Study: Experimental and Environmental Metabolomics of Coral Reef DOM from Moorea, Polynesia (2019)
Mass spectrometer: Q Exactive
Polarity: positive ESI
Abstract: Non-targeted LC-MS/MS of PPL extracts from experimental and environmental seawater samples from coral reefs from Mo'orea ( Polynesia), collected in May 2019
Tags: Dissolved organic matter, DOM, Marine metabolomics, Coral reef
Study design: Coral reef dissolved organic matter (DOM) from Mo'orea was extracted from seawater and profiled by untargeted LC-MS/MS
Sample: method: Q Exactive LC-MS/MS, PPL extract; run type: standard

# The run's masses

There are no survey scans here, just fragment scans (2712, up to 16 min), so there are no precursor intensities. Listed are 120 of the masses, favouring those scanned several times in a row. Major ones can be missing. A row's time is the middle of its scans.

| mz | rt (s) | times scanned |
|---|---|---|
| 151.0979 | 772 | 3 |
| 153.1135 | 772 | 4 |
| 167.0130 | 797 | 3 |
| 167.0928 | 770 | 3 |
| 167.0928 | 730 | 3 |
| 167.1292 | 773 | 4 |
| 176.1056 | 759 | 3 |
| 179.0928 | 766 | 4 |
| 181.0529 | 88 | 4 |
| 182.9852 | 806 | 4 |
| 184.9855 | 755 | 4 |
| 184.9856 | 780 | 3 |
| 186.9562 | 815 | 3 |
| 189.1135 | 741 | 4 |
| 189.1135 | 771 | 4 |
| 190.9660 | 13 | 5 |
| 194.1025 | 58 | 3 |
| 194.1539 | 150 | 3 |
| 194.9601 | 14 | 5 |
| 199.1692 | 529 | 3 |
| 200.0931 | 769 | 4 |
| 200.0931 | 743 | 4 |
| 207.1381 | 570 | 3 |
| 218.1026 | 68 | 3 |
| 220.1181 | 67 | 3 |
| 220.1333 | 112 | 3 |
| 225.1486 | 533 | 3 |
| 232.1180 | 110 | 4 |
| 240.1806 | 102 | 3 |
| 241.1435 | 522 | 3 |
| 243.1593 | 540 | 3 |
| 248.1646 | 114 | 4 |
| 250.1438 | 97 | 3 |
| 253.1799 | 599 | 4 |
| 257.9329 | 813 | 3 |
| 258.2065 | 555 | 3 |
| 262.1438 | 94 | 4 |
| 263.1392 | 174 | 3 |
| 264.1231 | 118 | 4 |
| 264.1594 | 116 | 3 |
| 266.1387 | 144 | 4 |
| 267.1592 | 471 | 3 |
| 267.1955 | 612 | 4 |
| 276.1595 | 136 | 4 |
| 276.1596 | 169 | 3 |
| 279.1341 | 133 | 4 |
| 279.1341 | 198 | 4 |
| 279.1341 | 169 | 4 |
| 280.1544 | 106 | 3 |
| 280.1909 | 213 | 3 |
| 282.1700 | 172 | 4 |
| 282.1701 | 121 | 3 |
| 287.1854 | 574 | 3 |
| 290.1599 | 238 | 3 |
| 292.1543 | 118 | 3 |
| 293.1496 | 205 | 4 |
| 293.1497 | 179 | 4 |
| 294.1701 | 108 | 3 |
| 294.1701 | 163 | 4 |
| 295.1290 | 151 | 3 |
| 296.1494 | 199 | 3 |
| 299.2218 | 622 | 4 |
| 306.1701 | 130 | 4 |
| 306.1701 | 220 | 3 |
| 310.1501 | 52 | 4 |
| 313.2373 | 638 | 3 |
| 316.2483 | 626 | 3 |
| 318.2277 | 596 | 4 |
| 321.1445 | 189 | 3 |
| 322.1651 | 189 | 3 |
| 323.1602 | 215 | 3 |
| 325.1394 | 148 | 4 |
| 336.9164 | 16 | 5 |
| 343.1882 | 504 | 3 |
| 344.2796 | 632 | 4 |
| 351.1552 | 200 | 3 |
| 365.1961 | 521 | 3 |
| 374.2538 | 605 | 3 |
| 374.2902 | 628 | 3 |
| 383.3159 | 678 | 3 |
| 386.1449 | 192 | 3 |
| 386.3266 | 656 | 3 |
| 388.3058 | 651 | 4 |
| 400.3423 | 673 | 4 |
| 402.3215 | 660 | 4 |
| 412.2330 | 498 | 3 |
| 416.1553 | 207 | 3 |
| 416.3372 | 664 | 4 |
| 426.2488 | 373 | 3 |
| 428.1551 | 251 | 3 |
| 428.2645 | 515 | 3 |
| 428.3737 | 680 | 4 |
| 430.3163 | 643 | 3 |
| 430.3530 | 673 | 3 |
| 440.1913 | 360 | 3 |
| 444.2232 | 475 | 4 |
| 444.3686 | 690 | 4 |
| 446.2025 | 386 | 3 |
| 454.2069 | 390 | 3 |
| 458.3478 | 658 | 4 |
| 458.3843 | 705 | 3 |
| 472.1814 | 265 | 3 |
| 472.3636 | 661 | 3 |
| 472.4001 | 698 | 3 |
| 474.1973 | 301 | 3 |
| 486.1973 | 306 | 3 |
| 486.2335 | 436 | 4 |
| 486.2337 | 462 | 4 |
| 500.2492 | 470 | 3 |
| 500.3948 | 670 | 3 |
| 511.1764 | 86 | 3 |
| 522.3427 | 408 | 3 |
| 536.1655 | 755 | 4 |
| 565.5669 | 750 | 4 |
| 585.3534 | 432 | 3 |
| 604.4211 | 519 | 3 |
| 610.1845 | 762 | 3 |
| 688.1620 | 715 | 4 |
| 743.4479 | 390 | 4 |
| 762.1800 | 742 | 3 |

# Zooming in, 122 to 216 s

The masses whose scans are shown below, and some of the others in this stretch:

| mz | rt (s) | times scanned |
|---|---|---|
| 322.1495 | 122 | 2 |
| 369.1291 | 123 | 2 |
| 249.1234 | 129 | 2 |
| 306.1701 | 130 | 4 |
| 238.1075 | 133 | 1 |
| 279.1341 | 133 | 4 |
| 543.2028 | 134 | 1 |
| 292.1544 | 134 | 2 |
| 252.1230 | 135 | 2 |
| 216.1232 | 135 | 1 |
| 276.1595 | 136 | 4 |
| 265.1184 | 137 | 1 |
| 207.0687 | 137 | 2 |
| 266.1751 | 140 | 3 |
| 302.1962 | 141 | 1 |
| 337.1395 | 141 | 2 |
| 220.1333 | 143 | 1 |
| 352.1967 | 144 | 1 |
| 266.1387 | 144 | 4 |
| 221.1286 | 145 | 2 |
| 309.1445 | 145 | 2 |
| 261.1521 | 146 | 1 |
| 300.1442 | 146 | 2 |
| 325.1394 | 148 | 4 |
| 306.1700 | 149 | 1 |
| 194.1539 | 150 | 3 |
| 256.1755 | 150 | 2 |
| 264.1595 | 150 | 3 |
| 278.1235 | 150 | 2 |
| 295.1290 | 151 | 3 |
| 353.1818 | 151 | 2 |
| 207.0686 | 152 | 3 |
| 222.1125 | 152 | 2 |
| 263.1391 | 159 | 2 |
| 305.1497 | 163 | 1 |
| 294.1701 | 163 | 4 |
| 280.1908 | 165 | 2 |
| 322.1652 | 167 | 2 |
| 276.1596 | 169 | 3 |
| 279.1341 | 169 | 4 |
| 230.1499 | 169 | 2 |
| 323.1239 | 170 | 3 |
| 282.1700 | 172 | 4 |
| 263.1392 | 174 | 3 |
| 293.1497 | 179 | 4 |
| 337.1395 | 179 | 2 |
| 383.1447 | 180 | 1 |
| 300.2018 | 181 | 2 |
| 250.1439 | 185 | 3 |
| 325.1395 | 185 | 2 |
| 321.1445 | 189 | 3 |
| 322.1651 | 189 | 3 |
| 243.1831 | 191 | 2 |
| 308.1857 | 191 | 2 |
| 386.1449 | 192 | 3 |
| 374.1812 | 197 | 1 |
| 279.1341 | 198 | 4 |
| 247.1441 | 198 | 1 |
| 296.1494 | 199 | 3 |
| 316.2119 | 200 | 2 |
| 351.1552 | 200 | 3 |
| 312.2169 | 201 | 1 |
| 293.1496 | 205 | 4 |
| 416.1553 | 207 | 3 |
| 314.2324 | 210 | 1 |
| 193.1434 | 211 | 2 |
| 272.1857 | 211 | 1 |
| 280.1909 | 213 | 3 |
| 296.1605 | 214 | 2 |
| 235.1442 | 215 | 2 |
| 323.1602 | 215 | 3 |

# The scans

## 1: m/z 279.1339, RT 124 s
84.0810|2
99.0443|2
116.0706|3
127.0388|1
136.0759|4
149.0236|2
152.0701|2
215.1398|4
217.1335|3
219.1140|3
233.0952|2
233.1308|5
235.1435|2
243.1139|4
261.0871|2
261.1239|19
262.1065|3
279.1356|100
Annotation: Composition C14H19N2O4+; not identified further. Estimated probability 0.99.
Peaks: 279.1356 = C14H19N2O4+ (precursor); 261.1239 = C14H17N2O3+ loss of H2O; 243.1139 = C14H15N2O2+ loss of 2 H2O; 235.1435 = C13H19N2O2+ loss of CO2; 219.1140 = C12H15N2O2+ loss of C2H4O2; 217.1335 = C13H17N2O+ loss of CH2O3; 152.0701 = C8H10NO2+ loss of C6H9NO2; 149.0236 = C8H5O3+ loss of C6H14N2O; 136.0759 = C8H10NO+ loss of C6H9NO3; 127.0388 = C6H7O3+ loss of C8H12N2O; 116.0706 = C5H10NO2+ loss of C9H9NO2; 99.0443 = C5H7O2+ loss of C9H12N2O2; 84.0810 = C5H10N+ loss of C9H9NO4

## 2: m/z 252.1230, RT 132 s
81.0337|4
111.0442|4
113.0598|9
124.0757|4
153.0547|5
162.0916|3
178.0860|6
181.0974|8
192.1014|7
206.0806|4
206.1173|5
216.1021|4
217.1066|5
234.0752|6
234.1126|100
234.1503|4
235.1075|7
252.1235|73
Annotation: Composition C13H18NO4+; not identified further. Estimated probability 1.00.
Peaks: 252.1235 = C13H18NO4+ (precursor); 234.1126 = C13H16NO3+ loss of H2O; 206.1173 = C12H16NO2+ loss of CH2O2; 206.0806 = C11H12NO3+ loss of C2H6O; 192.1014 = C11H14NO2+ loss of C2H4O2; 178.0860 = C10H12NO2+ loss of C3H6O2; 153.0547 = C8H9O3+ loss of C5H9NO; 124.0757 = C7H10NO+ loss of C6H8O3; 113.0598 = C6H9O2+ loss of C7H9NO2; 81.0337 = C5H5O+ loss of C8H13NO3

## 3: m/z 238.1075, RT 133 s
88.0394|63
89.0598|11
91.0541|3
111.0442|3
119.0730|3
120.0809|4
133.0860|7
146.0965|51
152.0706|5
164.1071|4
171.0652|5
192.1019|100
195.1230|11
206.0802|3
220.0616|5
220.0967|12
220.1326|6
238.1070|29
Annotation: Tentatively 1-carboxyethylphenylalanine, CC(NC(Cc1ccccc1)C(=O)O)C(=O)O or a related isomer (C12H15NO4, [M+H]+). Estimated probability 0.55. Class: Carboxylic acids and derivatives.
Ranked candidates for C12H15NO4 [M+H]+: 1-carboxyethylphenylalanine, CC(NC(Cc1ccccc1)C(=O)O)C(=O)O: 10%; not listed: 90%
Peaks: 238.1070 = C12H16NO4+ (precursor); 220.0967 = C12H14NO3+ loss of H2O; 192.1019 = C11H14NO2+ loss of CH2O2; 171.0652 = C8H11O4+ loss of C4H5N; 152.0706 = C8H10NO2+ loss of C4H6O2; 146.0965 = C10H12N+ loss of C2H4O4; 133.0860 = C6H13O3+ loss of C6H3NO; 120.0809 = C8H10N+ loss of C4H6O4; 89.0598 = C4H9O2+ loss of C8H7NO2; 88.0394 = C3H6NO2+ loss of C9H10O2

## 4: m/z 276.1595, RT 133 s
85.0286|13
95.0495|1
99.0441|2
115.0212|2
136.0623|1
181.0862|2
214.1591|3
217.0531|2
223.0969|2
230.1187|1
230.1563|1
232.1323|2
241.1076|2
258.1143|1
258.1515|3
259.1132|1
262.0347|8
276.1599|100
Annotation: Composition C16H22NO3+; not identified further.

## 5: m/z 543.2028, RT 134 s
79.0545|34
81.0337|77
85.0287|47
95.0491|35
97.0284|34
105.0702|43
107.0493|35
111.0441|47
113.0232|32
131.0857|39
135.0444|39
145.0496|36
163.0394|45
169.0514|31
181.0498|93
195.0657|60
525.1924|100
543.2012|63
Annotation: Neutral losses: H2O to 525.1924. Tentative formulas, best first: C32H31O8+, score 0.78; C33H27N4O4+, score 0.19. Assuming C32H31O8+: fragments: 525.1924 C32H29O7+, 195.0657 C10H11O4+, 181.0498 C9H9O4+, 163.0394 C9H7O3+, 145.0496 C6H9O4+, 135.0444 C8H7O2+, 131.0857 C10H11+, 113.0232 C5H5O3+, 111.0441 C6H7O2+, 107.0493 C7H7O+, 105.0702 C8H9+, 97.0284 C5H5O2+, 95.0491 C6H7O+, 85.0287 C4H5O2+, 81.0337 C5H5O+, 79.0545 C6H7+.

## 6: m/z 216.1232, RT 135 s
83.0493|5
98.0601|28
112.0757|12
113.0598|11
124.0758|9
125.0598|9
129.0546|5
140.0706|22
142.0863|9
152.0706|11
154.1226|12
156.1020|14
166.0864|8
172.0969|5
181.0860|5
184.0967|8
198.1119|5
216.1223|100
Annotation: Composition C10H18NO4+; not identified further. Estimated probability 1.00.
Peaks: 216.1223 = C10H18NO4+ (precursor); 198.1119 = C10H16NO3+ loss of H2O; 184.0967 = C9H14NO3+ loss of CH4O; 181.0860 = C10H13O3+ loss of H2O + NH3; 172.0969 = C8H14NO3+ loss of C2H4O; 166.0864 = C9H12NO2+; 156.1020 = C8H14NO2+ loss of C2H4O2; 154.1226 = C9H16NO+ loss of CH2O3; 152.0706 = C8H10NO2+; 142.0863 = C7H12NO2+ loss of C3H6O2; 140.0706 = C7H10NO2+ loss of C3H8O2; 129.0546 = C6H9O3+ loss of C4H9NO; 125.0598 = C7H9O2+ loss of C3H9NO2; 124.0758 = C7H10NO+ loss of C3H8O3; 113.0598 = C6H9O2+ loss of C4H9NO2; 112.0757 = C6H10NO+ loss of C4H8O3; 98.0601 = C5H8NO+ loss of C5H10O3; 83.0493 = C5H7O+ loss of C5H11NO3

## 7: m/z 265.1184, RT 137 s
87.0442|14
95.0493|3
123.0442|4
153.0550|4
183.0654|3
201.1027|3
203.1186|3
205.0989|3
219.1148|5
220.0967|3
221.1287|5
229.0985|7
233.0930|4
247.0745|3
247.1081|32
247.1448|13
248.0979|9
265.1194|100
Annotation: Tentative composition C13H17N2O4+. Estimated probability 0.75.
Peaks: 265.1194 = C13H17N2O4+ (precursor); 247.1081 = C13H15N2O3+ loss of H2O; 233.0930 = C12H13N2O3+ loss of CH4O; 221.1287 = C12H17N2O2+ loss of CO2; 220.0967 = C12H14NO3+ loss of CH3NO; 203.1186 = C12H15N2O+ loss of CH2O3; 201.1027 = C12H13N2O+ loss of CH2O2 + H2O; 183.0654 = C9H11O4+ loss of C4H6N2; 153.0550 = C8H9O3+ loss of C5H8N2O; 123.0442 = C7H7O2+ loss of C6H10N2O2; 95.0493 = C6H7O+ loss of C7H10N2O3; 87.0442 = C4H7O2+ loss of C9H10N2O2

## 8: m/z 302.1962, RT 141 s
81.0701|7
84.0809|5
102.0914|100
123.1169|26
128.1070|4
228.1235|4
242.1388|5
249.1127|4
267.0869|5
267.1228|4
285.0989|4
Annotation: Tentative formulas, best first: C15H28NO5+, score 0.88. Top candidate: [M+H]+ of C15H27NO5. Assuming C15H28NO5+: peaks explained: 242.1388 C12H20NO4+, 128.1070 C7H14NO+, 123.1169 C9H15+, 102.0914 C5H12NO+, 84.0809 C5H10N+, 81.0701 C6H9+.

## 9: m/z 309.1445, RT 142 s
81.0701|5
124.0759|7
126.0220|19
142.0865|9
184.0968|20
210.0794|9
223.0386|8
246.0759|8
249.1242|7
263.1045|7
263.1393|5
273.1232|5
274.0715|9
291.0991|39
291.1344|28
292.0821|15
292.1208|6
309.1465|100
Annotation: Composition C15H21N2O5+; not identified further. Estimated probability 0.98.
Peaks: 309.1465 = C15H21N2O5+ (precursor); 291.1344 = C15H19N2O4+ loss of H2O; 273.1232 = C15H17N2O3+ loss of 2 H2O; 263.1393 = C14H19N2O3+ loss of CH2O2; 249.1242 = C13H17N2O3+ loss of C2H4O2; 246.0759 = C13H12NO4+; 210.0794 = C13H10N2O+•; 184.0968 = C9H14NO3+ loss of C6H7NO2; 142.0865 = C7H12NO2+ loss of C8H9NO3; 124.0759 = C7H10NO+ loss of C8H11NO4; 81.0701 = C6H9+

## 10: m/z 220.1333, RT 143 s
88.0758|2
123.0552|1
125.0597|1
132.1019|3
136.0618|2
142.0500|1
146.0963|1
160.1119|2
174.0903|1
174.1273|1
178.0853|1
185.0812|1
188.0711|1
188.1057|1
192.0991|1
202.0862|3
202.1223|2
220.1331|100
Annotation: Tentative composition C13H18NO2+. Estimated probability 0.79.
Peaks: 220.1331 = C13H18NO2+ (precursor); 202.1223 = C13H16NO+ loss of H2O; 174.1273 = C12H16N+ loss of CH2O2; 160.1119 = C11H14N+ loss of C2H4O2; 146.0963 = C10H12N+ loss of C3H6O2; 132.1019 = C6H14NO2+ loss of C7H4; 125.0597 = C7H9O2+ loss of C6H9N; 88.0758 = C4H10NO+ loss of C9H8O

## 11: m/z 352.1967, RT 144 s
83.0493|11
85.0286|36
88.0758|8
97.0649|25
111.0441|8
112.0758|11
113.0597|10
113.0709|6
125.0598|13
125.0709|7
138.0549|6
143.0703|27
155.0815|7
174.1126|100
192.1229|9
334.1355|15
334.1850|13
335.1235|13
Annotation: Ion C15H30NO8+, likely [M+H]+ of C15H29NO8; structure open. Estimated probability 0.89.
Peaks: 192.1229 = C8H18NO4+ loss of C7H12O4; 174.1126 = C8H16NO3+ loss of C7H14O5; 143.0703 = C7H11O3+; 138.0549 = C7H8NO2+; 125.0598 = C7H9O2+; 113.0597 = C6H9O2+; 112.0758 = C6H10NO+; 111.0441 = C6H7O2+; 97.0649 = C6H9O+; 88.0758 = C4H10NO+; 85.0286 = C4H5O2+; 83.0493 = C5H7O+

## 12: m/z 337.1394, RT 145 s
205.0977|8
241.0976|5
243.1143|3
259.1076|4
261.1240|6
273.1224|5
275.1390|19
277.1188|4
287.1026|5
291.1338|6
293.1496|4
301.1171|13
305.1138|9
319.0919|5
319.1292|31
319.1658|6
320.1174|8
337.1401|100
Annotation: Ion C16H21N2O6+, likely [M+H]+ of C16H20N2O6; structure open. Estimated probability 0.76.
Peaks: 337.1401 = C16H21N2O6+ (precursor); 319.1292 = C16H19N2O5+ loss of H2O; 305.1138 = C15H17N2O5+ loss of CH4O; 293.1496 = C15H21N2O4+ loss of CO2; 291.1338 = C15H19N2O4+ loss of CH2O2; 287.1026 = C15H15N2O4+; 277.1188 = C14H17N2O4+ loss of C2H4O2; 275.1390 = C15H19N2O3+ loss of CH2O3; 261.1240 = C14H17N2O3+ loss of C2H4O3; 259.1076 = C14H15N2O3+ loss of C2H6O3; 241.0976 = C14H13N2O2+; 205.0977 = C11H13N2O2+ loss of C5H8O4

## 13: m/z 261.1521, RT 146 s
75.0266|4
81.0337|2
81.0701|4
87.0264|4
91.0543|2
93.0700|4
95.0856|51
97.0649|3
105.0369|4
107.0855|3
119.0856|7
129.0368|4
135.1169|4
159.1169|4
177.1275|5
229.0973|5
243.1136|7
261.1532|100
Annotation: Tentative formulas, best first: C13H25O3S+, score 0.65. Assuming C13H25O3S+: fragment formulas: 177.1275 C12H17O+, 159.1169 C12H15+, 135.1169 C10H15+, 129.0368 C6H9OS+, 119.0856 C9H11+, 107.0855 C8H11+, 105.0369 C4H9OS+, 97.0649 C6H9O+, 95.0856 C7H11+, 93.0700 C7H9+, 91.0543 C7H7+, 87.0264 C4H7S+, 81.0701 C6H9+, 81.0337 C5H5O+, 75.0266 C3H7S+.

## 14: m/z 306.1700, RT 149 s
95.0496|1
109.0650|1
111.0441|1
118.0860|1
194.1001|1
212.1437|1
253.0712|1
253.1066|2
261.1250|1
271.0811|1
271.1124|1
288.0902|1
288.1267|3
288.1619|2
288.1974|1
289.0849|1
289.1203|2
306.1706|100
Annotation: Tentative composition C17H24NO4+. Estimated probability 0.54.
Peaks: 306.1706 = C17H24NO4+ (precursor); 212.1437 = C15H18N+ loss of C2H6O4; 118.0860 = C5H12NO2+ loss of C12H12O2; 111.0441 = C6H7O2+ loss of C11H17NO2; 109.0650 = C7H9O+ loss of C10H15NO3; 95.0496 = C6H7O+

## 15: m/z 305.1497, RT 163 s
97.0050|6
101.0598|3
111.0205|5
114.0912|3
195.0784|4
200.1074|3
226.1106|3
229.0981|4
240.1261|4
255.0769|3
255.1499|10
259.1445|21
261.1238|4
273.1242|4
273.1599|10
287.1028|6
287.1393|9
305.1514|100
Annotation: Composition C16H21N2O4+; not identified further. This scan alone may not settle the call. Estimated probability 0.96.
Peaks: 305.1514 = C16H21N2O4+ (precursor); 287.1393 = C16H19N2O3+ loss of H2O; 273.1242 = C15H17N2O3+ loss of CH4O; 261.1238 = C14H17N2O3+ loss of C2H4O; 259.1445 = C15H19N2O2+ loss of CH2O2; 240.1261 = C15H16N2O+•; 229.0981 = C13H13N2O2+ loss of C3H8O2; 226.1106 = C14H14N2O+•; 200.1074 = C13H14NO+ loss of C3H7NO3; 114.0912 = C6H12NO+ loss of C10H9NO3; 101.0598 = C5H9O2+

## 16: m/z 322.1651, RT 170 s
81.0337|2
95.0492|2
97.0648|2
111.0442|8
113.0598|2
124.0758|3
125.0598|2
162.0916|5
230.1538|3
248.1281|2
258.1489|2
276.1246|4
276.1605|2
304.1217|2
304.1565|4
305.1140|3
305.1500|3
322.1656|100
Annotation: Ion C17H24NO5+, likely [M+H]+ of C17H23NO5; structure open. Estimated probability 0.73.
Peaks: 322.1656 = C17H24NO5+ (precursor); 276.1605 = C16H22NO3+ loss of CH2O2; 258.1489 = C16H20NO2+ loss of CH2O2 + H2O; 248.1281 = C14H18NO3+ loss of C3H6O2; 230.1538 = C15H20NO+ loss of C2H4O4; 162.0916 = C10H12NO+ loss of C7H12O4; 125.0598 = C7H9O2+ loss of C10H15NO3; 124.0758 = C7H10NO+ loss of C10H14O4; 113.0598 = C6H9O2+; 111.0442 = C6H7O2+; 97.0648 = C6H9O+; 95.0492 = C6H7O+; 81.0337 = C5H5O+

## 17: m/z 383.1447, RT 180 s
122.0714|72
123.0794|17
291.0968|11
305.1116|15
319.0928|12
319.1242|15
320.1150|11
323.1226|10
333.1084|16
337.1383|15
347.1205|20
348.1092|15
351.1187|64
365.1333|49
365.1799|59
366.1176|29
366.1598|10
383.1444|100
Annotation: Neutral losses: NH3 to 366.1176, H2O to 365.1333, CH4O to 351.1187, CH2O2 to 337.1383. Small ions: 122.0714 C6H8N3+.

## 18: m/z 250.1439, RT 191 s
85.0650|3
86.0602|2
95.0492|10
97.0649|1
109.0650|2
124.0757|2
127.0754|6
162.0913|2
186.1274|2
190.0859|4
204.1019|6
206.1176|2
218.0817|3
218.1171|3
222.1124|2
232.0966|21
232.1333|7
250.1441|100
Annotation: Composition C14H20NO3+; not identified further. Estimated probability 0.99.
Peaks: 250.1441 = C14H20NO3+ (precursor); 232.1333 = C14H18NO2+ loss of H2O; 222.1124 = C12H16NO3+ loss of C2H4; 218.1171 = C13H16NO2+ loss of CH4O; 206.1176 = C12H16NO2+ loss of C2H4O; 204.1019 = C12H14NO2+ loss of C2H6O; 190.0859 = C11H12NO2+ loss of C3H8O; 186.1274 = C13H16N+ loss of CH2O2 + H2O; 162.0913 = C10H12NO+ loss of C4H8O2; 127.0754 = C7H11O2+ loss of C7H9NO; 124.0757 = C7H10NO+ loss of C7H10O2; 109.0650 = C7H9O+ loss of C7H11NO2; 97.0649 = C6H9O+ loss of C8H11NO2; 95.0492 = C6H7O+ loss of C8H13NO2; 86.0602 = C4H8NO+ loss of C10H12O2; 85.0650 = C5H9O+ loss of C9H11NO2

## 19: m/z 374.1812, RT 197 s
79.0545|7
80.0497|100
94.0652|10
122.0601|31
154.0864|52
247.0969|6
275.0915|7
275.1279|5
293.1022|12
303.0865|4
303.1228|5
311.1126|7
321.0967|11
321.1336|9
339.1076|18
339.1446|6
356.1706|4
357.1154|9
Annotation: Composition C17H28NO8+; not identified further. This scan alone may not settle the call. Estimated probability 0.94.
Peaks: 356.1706 = C17H26NO7+ loss of H2O; 339.1446 = C17H23O7+ loss of H2O + NH3; 321.1336 = C17H21O6+ loss of 2 H2O + NH3; 311.1126 = C15H19O7+; 303.1228 = C17H19O5+; 293.1022 = C15H17O6+; 275.1279 = C16H19O4+; 275.0915 = C15H15O5+; 247.0969 = C14H15O4+; 154.0864 = C8H12NO2+; 79.0545 = C6H7+

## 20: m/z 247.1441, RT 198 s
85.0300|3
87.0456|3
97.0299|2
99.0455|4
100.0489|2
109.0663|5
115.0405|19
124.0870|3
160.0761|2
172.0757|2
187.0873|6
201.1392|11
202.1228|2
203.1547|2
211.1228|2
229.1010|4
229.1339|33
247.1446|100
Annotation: Tentative composition C14H19N2O2+. This scan alone may not settle the call. Estimated probability 0.83.
Peaks: 247.1446 = C14H19N2O2+ (precursor); 229.1339 = C14H17N2O+ loss of H2O; 211.1228 = C14H15N2+ loss of 2 H2O; 203.1547 = C13H19N2+ loss of CO2; 202.1228 = C13H16NO+ loss of CH3NO; 201.1392 = C13H17N2+ loss of CH2O2; 187.0873 = C11H11N2O+ loss of C3H8O; 172.0757 = C11H10NO+ loss of C3H9NO; 160.0761 = C10H10NO+ loss of C4H9NO

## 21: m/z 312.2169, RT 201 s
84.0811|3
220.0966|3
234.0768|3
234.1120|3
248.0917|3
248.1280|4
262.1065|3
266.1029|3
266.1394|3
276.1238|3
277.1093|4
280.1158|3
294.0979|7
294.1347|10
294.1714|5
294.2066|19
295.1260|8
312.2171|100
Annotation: Tentative composition C17H30NO4+.

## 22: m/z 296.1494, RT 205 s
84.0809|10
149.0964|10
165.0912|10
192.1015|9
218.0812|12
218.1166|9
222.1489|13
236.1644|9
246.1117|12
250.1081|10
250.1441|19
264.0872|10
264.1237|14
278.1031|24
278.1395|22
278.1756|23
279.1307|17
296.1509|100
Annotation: Ion C15H22NO5+, likely [M+H]+ of C15H21NO5; structure open. Estimated probability 0.83.
Peaks: 296.1509 = C15H22NO5+ (precursor); 278.1395 = C15H20NO4+ loss of H2O; 264.1237 = C14H18NO4+ loss of CH4O; 250.1441 = C14H20NO3+ loss of CH2O2; 250.1081 = C13H16NO4+ loss of C2H6O; 246.1117 = C14H16NO3+; 222.1489 = C13H20NO2+ loss of C2H2O3; 218.0812 = C12H12NO3+; 192.1015 = C11H14NO2+ loss of C4H8O3; 165.0912 = C10H13O2+ loss of C5H9NO3; 149.0964 = C10H13O+ loss of C5H9NO4; 84.0809 = C5H10N+

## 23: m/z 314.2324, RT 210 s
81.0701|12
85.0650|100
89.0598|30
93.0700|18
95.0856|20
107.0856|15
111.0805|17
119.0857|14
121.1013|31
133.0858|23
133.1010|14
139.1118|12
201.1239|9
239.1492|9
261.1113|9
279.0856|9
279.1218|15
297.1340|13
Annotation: Ion C17H32NO4+, likely [M+NH4]+ of C17H28O4; structure open. Estimated probability 0.84.
Peaks: 139.1118 = C9H15O+ loss of C8H17NO3; 133.1010 = C10H13+; 121.1013 = C9H13+ loss of C8H19NO4; 119.0857 = C9H11+; 111.0805 = C7H11O+; 107.0856 = C8H11+; 95.0856 = C7H11+; 93.0700 = C7H9+; 85.0650 = C5H9O+; 81.0701 = C6H9+

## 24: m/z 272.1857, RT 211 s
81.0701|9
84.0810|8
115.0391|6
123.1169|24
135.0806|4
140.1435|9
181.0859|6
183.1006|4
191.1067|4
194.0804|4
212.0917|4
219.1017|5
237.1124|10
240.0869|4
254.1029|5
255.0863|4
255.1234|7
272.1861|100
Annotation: Ion C14H26NO4+, likely [M+H]+ of C14H25NO4; structure open.

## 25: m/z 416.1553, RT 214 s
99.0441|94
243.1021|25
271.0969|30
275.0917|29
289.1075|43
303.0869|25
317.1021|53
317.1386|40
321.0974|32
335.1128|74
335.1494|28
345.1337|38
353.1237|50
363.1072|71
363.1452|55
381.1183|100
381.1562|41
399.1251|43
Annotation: Ion C18H26NO10+, likely [M+NH4]+ of C18H22O10; structure open. Estimated probability 0.97.
Peaks: 381.1183 = C18H21O9+ loss of H2O + NH3; 363.1072 = C18H19O8+ loss of 2 H2O + NH3; 353.1237 = C17H21O8+ loss of CH5NO2; 335.1128 = C17H19O7+; 321.0974 = C16H17O7+; 317.1021 = C17H17O6+; 303.0869 = C16H15O6+; 289.1075 = C16H17O5+; 275.0917 = C15H15O5+; 271.0969 = C16H15O4+; 243.1021 = C15H15O3+; 99.0441 = C5H7O2+

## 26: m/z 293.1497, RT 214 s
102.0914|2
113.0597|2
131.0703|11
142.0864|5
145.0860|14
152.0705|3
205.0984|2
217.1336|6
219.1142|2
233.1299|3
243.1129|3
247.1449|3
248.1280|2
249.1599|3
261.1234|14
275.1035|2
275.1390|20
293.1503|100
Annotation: Composition C15H21N2O4+; not identified further. Estimated probability 0.99.
Peaks: 293.1503 = C15H21N2O4+ (precursor); 275.1390 = C15H19N2O3+ loss of H2O; 261.1234 = C14H17N2O3+ loss of CH4O; 249.1599 = C14H21N2O2+ loss of CO2; 248.1280 = C14H18NO3+ loss of CH3NO; 247.1449 = C14H19N2O2+ loss of CH2O2; 243.1129 = C14H15N2O2+; 217.1336 = C13H17N2O+ loss of C2H4O3; 152.0705 = C8H10NO2+ loss of C7H11NO2; 145.0860 = C7H13O3+ loss of C8H8N2O; 142.0864 = C7H12NO2+ loss of C8H9NO2; 131.0703 = C6H11O3+ loss of C9H10N2O; 113.0597 = C6H9O2+ loss of C9H12N2O2; 102.0914 = C5H12NO+ loss of C10H9NO3

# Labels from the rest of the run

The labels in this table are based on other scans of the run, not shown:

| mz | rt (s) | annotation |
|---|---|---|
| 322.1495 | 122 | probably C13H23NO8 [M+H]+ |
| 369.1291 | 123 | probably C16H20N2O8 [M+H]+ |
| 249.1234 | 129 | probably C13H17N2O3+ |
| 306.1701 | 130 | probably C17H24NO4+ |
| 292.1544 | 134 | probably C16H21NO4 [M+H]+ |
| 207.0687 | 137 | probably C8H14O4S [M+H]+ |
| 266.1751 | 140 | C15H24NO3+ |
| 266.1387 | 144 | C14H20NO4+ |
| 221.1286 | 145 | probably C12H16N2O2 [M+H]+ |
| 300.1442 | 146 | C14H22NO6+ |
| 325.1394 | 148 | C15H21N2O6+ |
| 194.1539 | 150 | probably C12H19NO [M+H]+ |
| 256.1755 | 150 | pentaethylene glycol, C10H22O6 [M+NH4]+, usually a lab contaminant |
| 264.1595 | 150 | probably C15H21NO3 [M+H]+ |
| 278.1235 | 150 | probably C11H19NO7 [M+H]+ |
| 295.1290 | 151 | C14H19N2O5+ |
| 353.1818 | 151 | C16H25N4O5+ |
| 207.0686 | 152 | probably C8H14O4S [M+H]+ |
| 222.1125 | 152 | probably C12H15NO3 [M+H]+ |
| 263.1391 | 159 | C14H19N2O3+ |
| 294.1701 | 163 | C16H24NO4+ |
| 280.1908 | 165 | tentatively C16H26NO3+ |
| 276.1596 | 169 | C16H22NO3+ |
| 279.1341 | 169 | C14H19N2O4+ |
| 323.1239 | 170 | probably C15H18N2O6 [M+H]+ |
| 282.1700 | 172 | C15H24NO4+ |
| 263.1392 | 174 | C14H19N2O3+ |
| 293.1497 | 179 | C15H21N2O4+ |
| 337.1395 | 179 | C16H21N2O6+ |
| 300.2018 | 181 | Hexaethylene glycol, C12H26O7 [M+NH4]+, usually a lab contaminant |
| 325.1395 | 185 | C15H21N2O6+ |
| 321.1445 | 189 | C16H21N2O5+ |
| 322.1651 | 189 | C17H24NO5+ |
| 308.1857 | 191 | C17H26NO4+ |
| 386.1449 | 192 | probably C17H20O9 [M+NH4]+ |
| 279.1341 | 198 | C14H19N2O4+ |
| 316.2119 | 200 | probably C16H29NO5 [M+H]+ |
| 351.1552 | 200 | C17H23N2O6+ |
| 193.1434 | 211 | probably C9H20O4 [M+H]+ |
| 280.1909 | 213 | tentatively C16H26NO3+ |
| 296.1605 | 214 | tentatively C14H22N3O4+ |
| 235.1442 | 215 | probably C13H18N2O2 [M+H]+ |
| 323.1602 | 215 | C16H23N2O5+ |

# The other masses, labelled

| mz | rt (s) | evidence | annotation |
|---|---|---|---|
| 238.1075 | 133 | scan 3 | tentatively 1-carboxyethylphenylalanine or an isomer, C12H15NO4 [M+H]+ |
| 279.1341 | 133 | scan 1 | C14H19N2O4+ |
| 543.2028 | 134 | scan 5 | unassigned |
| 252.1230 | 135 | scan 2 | C13H18NO4+ |
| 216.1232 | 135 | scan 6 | C10H18NO4+ |
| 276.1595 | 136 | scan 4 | probably C16H22NO3+ |
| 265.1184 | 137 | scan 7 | tentatively C13H17N2O4+ |
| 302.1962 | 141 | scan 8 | unassigned |
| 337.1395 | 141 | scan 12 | probably C16H20N2O6 [M+H]+ |
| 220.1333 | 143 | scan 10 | tentatively C13H18NO2+ |
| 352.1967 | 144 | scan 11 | probably C15H29NO8 [M+H]+ |
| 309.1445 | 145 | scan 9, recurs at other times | C15H21N2O5+ (perhaps background, or a peak's tail) |
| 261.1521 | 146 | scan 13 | unassigned |
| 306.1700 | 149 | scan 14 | tentatively C17H24NO4+ |
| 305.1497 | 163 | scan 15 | probably C16H21N2O4+ |
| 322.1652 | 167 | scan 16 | probably C17H23NO5 [M+H]+ |
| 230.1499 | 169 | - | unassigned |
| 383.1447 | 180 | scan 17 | unassigned |
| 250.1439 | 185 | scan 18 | C14H20NO3+ |
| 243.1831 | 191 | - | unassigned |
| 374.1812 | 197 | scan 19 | probably C17H28NO8+ |
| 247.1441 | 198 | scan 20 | tentatively C14H19N2O2+ |
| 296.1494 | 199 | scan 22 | probably C15H21NO5 [M+H]+ |
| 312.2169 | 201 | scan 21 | tentatively C17H30NO4+ |
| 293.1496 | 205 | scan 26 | C15H21N2O4+ |
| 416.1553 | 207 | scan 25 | probably C18H22O10 [M+NH4]+ |
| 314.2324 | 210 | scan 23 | probably C17H28O4 [M+NH4]+ |
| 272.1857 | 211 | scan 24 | probably C14H25NO4 [M+H]+ |